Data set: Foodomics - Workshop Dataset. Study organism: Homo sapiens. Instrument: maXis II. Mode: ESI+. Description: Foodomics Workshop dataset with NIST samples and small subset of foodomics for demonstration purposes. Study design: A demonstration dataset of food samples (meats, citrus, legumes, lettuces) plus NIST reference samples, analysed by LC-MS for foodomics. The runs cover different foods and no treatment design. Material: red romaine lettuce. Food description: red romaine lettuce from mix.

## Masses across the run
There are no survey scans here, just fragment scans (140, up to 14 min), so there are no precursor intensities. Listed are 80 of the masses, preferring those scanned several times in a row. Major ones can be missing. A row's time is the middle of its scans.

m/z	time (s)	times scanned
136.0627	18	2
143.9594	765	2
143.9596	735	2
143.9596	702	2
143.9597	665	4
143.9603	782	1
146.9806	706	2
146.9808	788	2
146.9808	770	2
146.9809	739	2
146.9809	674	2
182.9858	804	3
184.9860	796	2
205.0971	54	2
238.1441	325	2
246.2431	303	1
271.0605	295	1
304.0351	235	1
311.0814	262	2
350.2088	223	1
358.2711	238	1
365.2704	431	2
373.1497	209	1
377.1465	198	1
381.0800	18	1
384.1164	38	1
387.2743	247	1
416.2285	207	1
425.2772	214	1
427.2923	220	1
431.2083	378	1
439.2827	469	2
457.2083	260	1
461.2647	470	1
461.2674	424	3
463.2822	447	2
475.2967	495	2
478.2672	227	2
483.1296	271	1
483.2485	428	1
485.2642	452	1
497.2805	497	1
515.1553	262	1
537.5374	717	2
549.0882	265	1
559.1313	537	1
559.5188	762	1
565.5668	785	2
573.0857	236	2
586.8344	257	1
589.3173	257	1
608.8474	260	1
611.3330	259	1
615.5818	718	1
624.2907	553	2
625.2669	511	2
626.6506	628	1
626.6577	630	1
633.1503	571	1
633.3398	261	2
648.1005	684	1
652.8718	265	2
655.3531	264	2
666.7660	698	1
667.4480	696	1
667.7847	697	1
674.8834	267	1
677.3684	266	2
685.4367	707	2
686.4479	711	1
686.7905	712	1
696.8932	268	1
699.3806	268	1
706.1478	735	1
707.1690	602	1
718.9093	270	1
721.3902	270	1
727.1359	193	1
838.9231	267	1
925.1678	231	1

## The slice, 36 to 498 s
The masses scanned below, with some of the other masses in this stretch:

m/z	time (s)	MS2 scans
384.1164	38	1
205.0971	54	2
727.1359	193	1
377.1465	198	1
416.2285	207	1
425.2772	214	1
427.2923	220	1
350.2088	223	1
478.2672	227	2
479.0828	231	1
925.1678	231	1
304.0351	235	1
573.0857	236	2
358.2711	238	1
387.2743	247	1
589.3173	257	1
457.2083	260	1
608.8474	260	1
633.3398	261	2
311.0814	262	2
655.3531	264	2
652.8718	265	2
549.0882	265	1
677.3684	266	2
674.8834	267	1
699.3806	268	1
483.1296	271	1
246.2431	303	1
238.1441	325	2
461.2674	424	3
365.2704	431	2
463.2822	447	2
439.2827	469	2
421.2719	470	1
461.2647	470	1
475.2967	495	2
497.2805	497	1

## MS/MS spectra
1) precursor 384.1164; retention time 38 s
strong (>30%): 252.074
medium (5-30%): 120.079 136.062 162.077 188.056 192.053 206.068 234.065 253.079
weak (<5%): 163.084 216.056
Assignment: C14H17N5O8, seen as [M+H]+. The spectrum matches S-N6-succinyladenosine, O=C(O)CC(Nc1ncnc2c1ncn2C1OC(CO)C(O)C1O)C(=O)O (MSI level 2). Regioisomers cannot be ruled out by MS2.
Annotated peaks:
252.074 C9H10N5O4+ (piece *n1cnc2c(NC(CC(=O)O)C(=O)O)ncnc21)
234.065 C11H10N2O4+•
206.068 C8H8N5O2+
192.053 C7H6N5O2+
188.056 C7H10NO5+
136.062 C5H6N5+ protonated adenine

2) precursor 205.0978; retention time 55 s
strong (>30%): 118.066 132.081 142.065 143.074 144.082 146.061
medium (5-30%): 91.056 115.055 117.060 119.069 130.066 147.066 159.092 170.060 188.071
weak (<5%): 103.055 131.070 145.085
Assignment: Putatively Tryptophan (C11H12N2O2, [M+H]+): NC(Cc1c[nH]c2ccccc12)C(=O)O.
Annotated peaks:
188.071 C11H10NO2+
170.060 C11H8NO+
159.092 C10H11N2+ tryptophan immonium
146.061 C9H8NO+
144.082 C10H10N+
143.074 C10H9N+•
142.065 C10H8N+
132.081 C9H10N+ (piece *Cc1c[nH]c2ccccc12)
130.066 C9H8N+ indolylmethyl (quinolinium)
118.066 C8H8N+ (piece *c1c[nH]c2ccccc12)
115.055 C9H7+

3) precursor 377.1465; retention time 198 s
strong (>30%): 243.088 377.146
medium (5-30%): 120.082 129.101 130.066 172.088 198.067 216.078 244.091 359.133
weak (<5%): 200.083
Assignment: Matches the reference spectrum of Riboflavin. Formula C17H20N4O6, ion [M+H]+, structure Cc1cc2nc3c(=O)[nH]c(=O)nc-3n(CC(O)C(O)C(O)CO)c2cc1C. Isomers are not excluded.
Annotated peaks:
377.146 precursor
200.083 C11H10N3O+
198.067 C11H8N3O+
172.088 C10H10N3+

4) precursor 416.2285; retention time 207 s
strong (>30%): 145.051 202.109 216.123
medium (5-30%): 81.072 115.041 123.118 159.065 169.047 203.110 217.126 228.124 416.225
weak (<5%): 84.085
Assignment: C20H34NO8+; most likely C20H33NO8 as [M+H]+. No structure assigned.
Annotated peaks:
416.225 precursor
228.124 C11H18NO4+
216.123 C10H18NO4+
202.109 C9H16NO4+
159.065 C7H11O4+
145.051 C6H9O4+
Structure candidates for C20H33NO8 [M+H]+, most likely first:
COC(=O)CCC(=O)OC1CC(C)(C)N(CCOC(=O)CCC(=O)O)C(C)(C)C1 (in silico): 0.21
none of these: 0.79

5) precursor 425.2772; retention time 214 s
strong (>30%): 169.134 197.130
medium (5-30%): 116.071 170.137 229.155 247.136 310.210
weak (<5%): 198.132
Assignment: C21H37N4O5+; most likely C21H36N4O5 as [M+H]+. No structure assigned.
Annotated peaks:
229.155 C11H21N2O3+
197.130 C10H17N2O2+
169.134 C9H17N2O+
116.071 C5H10NO2+

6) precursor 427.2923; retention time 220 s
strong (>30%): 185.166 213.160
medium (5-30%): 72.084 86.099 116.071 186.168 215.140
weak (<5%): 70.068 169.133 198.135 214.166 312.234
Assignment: C21H39N4O5+; most likely C21H38N4O5 as [M+H]+. No structure assigned.
Annotated peaks:
215.140 C10H19N2O3+
213.160 C11H21N2O2+
185.166 C10H21N2O+
116.071 C5H10NO2+
Structure candidates for C21H38N4O5 [M+H]+, most likely first:
CC(C)CC(N)C(=O)NC(C(=O)NC(C(=O)N1CCCC1C(=O)O)C(C)C)C(C)C (in silico): 0.05
CCC(C)C(N)C(=O)NC(C(=O)NC(C(=O)N1CCCC1C(=O)O)C(C)C)C(C)C (in silico): 0.05
none of these: 0.90

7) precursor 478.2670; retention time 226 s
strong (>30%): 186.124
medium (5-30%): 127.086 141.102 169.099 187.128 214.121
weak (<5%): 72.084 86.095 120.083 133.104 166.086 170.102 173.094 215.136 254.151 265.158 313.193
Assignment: C23H36N5O6+; most likely C23H35N5O6 as [M+H]+. No structure assigned.
Annotated peaks:
186.124 C8H16N3O2+
141.102 C7H13N2O+
127.086 C6H11N2O+
Structure candidates for C23H35N5O6 [M+H]+, most likely first:
CC(C)C(NC(=O)C(N)CC(N)=O)C(=O)NC(C(=O)NC(Cc1ccccc1)C(=O)O)C(C)C (in silico): 0.17
none of these: 0.83

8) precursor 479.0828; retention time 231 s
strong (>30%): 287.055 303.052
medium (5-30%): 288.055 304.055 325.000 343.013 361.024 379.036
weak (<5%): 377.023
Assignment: C21H19O13+; most likely C21H18O13 as [M+H]+. No structure assigned.
Annotated peaks:
303.052 C15H11O7+
287.055 C15H11O6+

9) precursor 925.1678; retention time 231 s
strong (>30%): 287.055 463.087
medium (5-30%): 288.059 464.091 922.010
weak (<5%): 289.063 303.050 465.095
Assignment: Composition C42H37O24+; not identified further. Likely class: Flavonoids.
Annotated peaks:
463.087 C21H19O12+
287.055 C15H11O6+

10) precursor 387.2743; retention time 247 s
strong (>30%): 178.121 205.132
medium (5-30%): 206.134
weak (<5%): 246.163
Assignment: Composition C20H36N4NaO2+; not identified further.
Annotated peaks:
205.132 C10H18N2NaO+
178.121 C9H17NNaO+

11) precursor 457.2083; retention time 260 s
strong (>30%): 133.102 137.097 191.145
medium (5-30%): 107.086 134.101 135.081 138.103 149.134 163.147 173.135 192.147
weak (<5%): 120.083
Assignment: Composition C22H33O10+; not identified further.
Annotated peaks:
191.145 C13H19O+
149.134 C11H17+
137.097 C9H13O+
135.081 C9H11O+
133.102 C10H13+
107.086 C8H11+

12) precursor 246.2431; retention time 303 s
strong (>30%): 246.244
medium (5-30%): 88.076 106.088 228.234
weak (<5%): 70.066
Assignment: Composition C14H32NO2+; not identified further.
Annotated peaks:
246.244 precursor
228.234 C14H30NO+

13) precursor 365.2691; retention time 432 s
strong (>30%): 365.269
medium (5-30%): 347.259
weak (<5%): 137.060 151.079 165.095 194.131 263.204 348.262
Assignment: C22H37O4+; most likely C22H36O4 as [M+H]+. No structure assigned.
Annotated peaks:
365.269 precursor
347.259 C22H35O3+
194.131 C12H18O2+•
137.060 C8H9O2+

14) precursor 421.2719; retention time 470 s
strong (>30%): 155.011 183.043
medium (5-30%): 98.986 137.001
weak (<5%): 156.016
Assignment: Composition C21H42O6P+; not identified further. This ion alone may not settle the call.
Annotated peaks:
183.043 C5H12O5P+
155.011 C3H8O5P+
137.001 C3H6O4P+

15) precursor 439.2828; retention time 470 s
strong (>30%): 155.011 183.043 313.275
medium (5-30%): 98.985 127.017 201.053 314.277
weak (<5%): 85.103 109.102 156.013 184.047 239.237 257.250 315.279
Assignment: Tentatively CCCCCCCCCCCCCCCC(=O)OCC(O)COP(=O)(O)OCC or a related isomer (C21H43O7P, [M+H]+).
Annotated peaks:
313.275 C19H37O3+
201.053 C5H14O6P+
183.043 C5H12O5P+
155.011 C3H8O5P+
98.985 H4O4P+

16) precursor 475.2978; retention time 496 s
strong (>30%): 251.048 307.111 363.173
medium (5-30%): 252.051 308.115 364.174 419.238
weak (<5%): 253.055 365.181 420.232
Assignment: C28H44O4P+; most likely C28H43O4P as [M+H]+. No structure assigned. Likely class: Organic phosphoric acids and derivatives.
Annotated peaks:
363.173 C20H28O4P+
307.111 C16H20O4P+
251.048 C12H12O4P+

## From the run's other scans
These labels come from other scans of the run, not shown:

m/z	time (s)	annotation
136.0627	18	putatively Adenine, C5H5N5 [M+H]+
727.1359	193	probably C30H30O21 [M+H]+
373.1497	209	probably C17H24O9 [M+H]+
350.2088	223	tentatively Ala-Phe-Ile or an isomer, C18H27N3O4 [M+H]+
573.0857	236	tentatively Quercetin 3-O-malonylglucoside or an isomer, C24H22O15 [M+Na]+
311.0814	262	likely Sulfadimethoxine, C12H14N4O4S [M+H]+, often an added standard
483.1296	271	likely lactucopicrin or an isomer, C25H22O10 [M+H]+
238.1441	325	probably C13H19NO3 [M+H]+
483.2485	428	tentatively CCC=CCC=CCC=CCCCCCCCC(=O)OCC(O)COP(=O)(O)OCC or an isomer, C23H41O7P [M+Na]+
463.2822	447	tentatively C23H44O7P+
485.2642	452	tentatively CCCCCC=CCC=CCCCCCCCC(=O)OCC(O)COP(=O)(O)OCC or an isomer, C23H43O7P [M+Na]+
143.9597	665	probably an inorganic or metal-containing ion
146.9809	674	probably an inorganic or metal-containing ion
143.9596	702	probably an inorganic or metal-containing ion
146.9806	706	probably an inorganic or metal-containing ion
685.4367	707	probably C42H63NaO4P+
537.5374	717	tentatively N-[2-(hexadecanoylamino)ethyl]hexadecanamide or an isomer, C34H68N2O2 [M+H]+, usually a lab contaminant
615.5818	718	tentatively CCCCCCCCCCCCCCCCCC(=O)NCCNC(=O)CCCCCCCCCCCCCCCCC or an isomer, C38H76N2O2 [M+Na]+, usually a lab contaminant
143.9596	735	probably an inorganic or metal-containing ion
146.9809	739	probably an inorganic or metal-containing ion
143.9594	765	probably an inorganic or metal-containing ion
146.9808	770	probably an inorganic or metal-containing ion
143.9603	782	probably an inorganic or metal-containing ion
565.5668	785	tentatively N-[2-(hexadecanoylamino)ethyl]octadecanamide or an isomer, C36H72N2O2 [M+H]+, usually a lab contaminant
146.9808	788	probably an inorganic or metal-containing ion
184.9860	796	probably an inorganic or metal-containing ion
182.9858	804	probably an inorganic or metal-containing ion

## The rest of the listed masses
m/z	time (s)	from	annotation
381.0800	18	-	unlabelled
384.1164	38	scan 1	putatively S-N6-succinyladenosine, C14H17N5O8 [M+H]+
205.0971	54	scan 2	putatively Tryptophan, C11H12N2O2 [M+H]+
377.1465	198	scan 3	putatively Riboflavin, C17H20N4O6 [M+H]+
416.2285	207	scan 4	probably C20H33NO8 [M+H]+
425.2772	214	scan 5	probably C21H36N4O5 [M+H]+
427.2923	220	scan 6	probably C21H38N4O5 [M+H]+
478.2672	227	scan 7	probably C23H35N5O6 [M+H]+
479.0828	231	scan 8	probably C21H18O13 [M+H]+
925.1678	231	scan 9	C42H37O24+
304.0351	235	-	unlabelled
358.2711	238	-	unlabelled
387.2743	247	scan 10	C20H36N4NaO2+
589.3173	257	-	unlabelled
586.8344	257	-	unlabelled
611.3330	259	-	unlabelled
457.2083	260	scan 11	C22H33O10+
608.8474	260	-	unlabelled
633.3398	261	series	probably a PEG-type polymer or detergent, in a series with steps of C2H4O
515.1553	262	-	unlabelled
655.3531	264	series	probably a PEG-type polymer or detergent, in a series with steps of C2H4O
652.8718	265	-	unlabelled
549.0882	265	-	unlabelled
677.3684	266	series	probably a PEG-type polymer or detergent, in a series with steps of C2H4O
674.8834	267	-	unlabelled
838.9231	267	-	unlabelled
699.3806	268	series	probably a PEG-type polymer or detergent, in a series with steps of C2H4O
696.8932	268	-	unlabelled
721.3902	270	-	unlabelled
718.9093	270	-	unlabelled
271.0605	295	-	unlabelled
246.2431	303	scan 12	C14H32NO2+
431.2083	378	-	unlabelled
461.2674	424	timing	probably [M+H]+ of the molecule that gives 483.2485 (tentatively CCC=CCC=CCC=CCCCCCCCC(=O)OCC(O)COP(=O)(O)OCC or an isomer)
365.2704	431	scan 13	probably C22H36O4 [M+H]+
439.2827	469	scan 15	tentatively CCCCCCCCCCCCCCCC(=O)OCC(O)COP(=O)(O)OCC or an isomer, C21H43O7P [M+H]+
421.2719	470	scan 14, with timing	probably [M+H-H2O]+ of the molecule that gives 439.2827 (tentatively CCCCCCCCCCCCCCCC(=O)OCC(O)COP(=O)(O)OCC or an isomer)
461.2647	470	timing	probably [M+Na]+ of the molecule that gives 439.2827 (tentatively CCCCCCCCCCCCCCCC(=O)OCC(O)COP(=O)(O)OCC or an isomer)
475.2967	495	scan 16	probably C28H43O4P [M+H]+
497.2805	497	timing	probably [M+Na]+ of the molecule that gives 475.2967 (C28H43O4P)
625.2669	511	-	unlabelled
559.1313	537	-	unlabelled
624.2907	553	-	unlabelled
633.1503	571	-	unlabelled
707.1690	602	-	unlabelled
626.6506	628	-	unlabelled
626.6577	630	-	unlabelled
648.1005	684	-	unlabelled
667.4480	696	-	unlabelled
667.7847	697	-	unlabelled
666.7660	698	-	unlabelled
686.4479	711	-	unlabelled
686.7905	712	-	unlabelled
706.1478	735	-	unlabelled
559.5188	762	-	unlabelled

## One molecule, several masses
- At 428 s, 2 masses probably come from one molecule, tentatively CCC=CCC=CCC=CCCCCCCCC(=O)OCC(O)COP(=O)(O)OCC or an isomer (C23H41O7P): 483.2485 [M+Na]+ and 461.2674 [M+H]+.
- At 469 s, 3 masses probably come from one molecule, tentatively CCCCCCCCCCCCCCCC(=O)OCC(O)COP(=O)(O)OCC or an isomer (C21H43O7P): 439.2827 [M+H]+, 461.2647 [M+Na]+ and 421.2719 [M+H-H2O]+.
- At 495 s, 2 masses probably come from one molecule, C28H43O4P: 475.2967 [M+H]+ and 497.2805 [M+Na]+.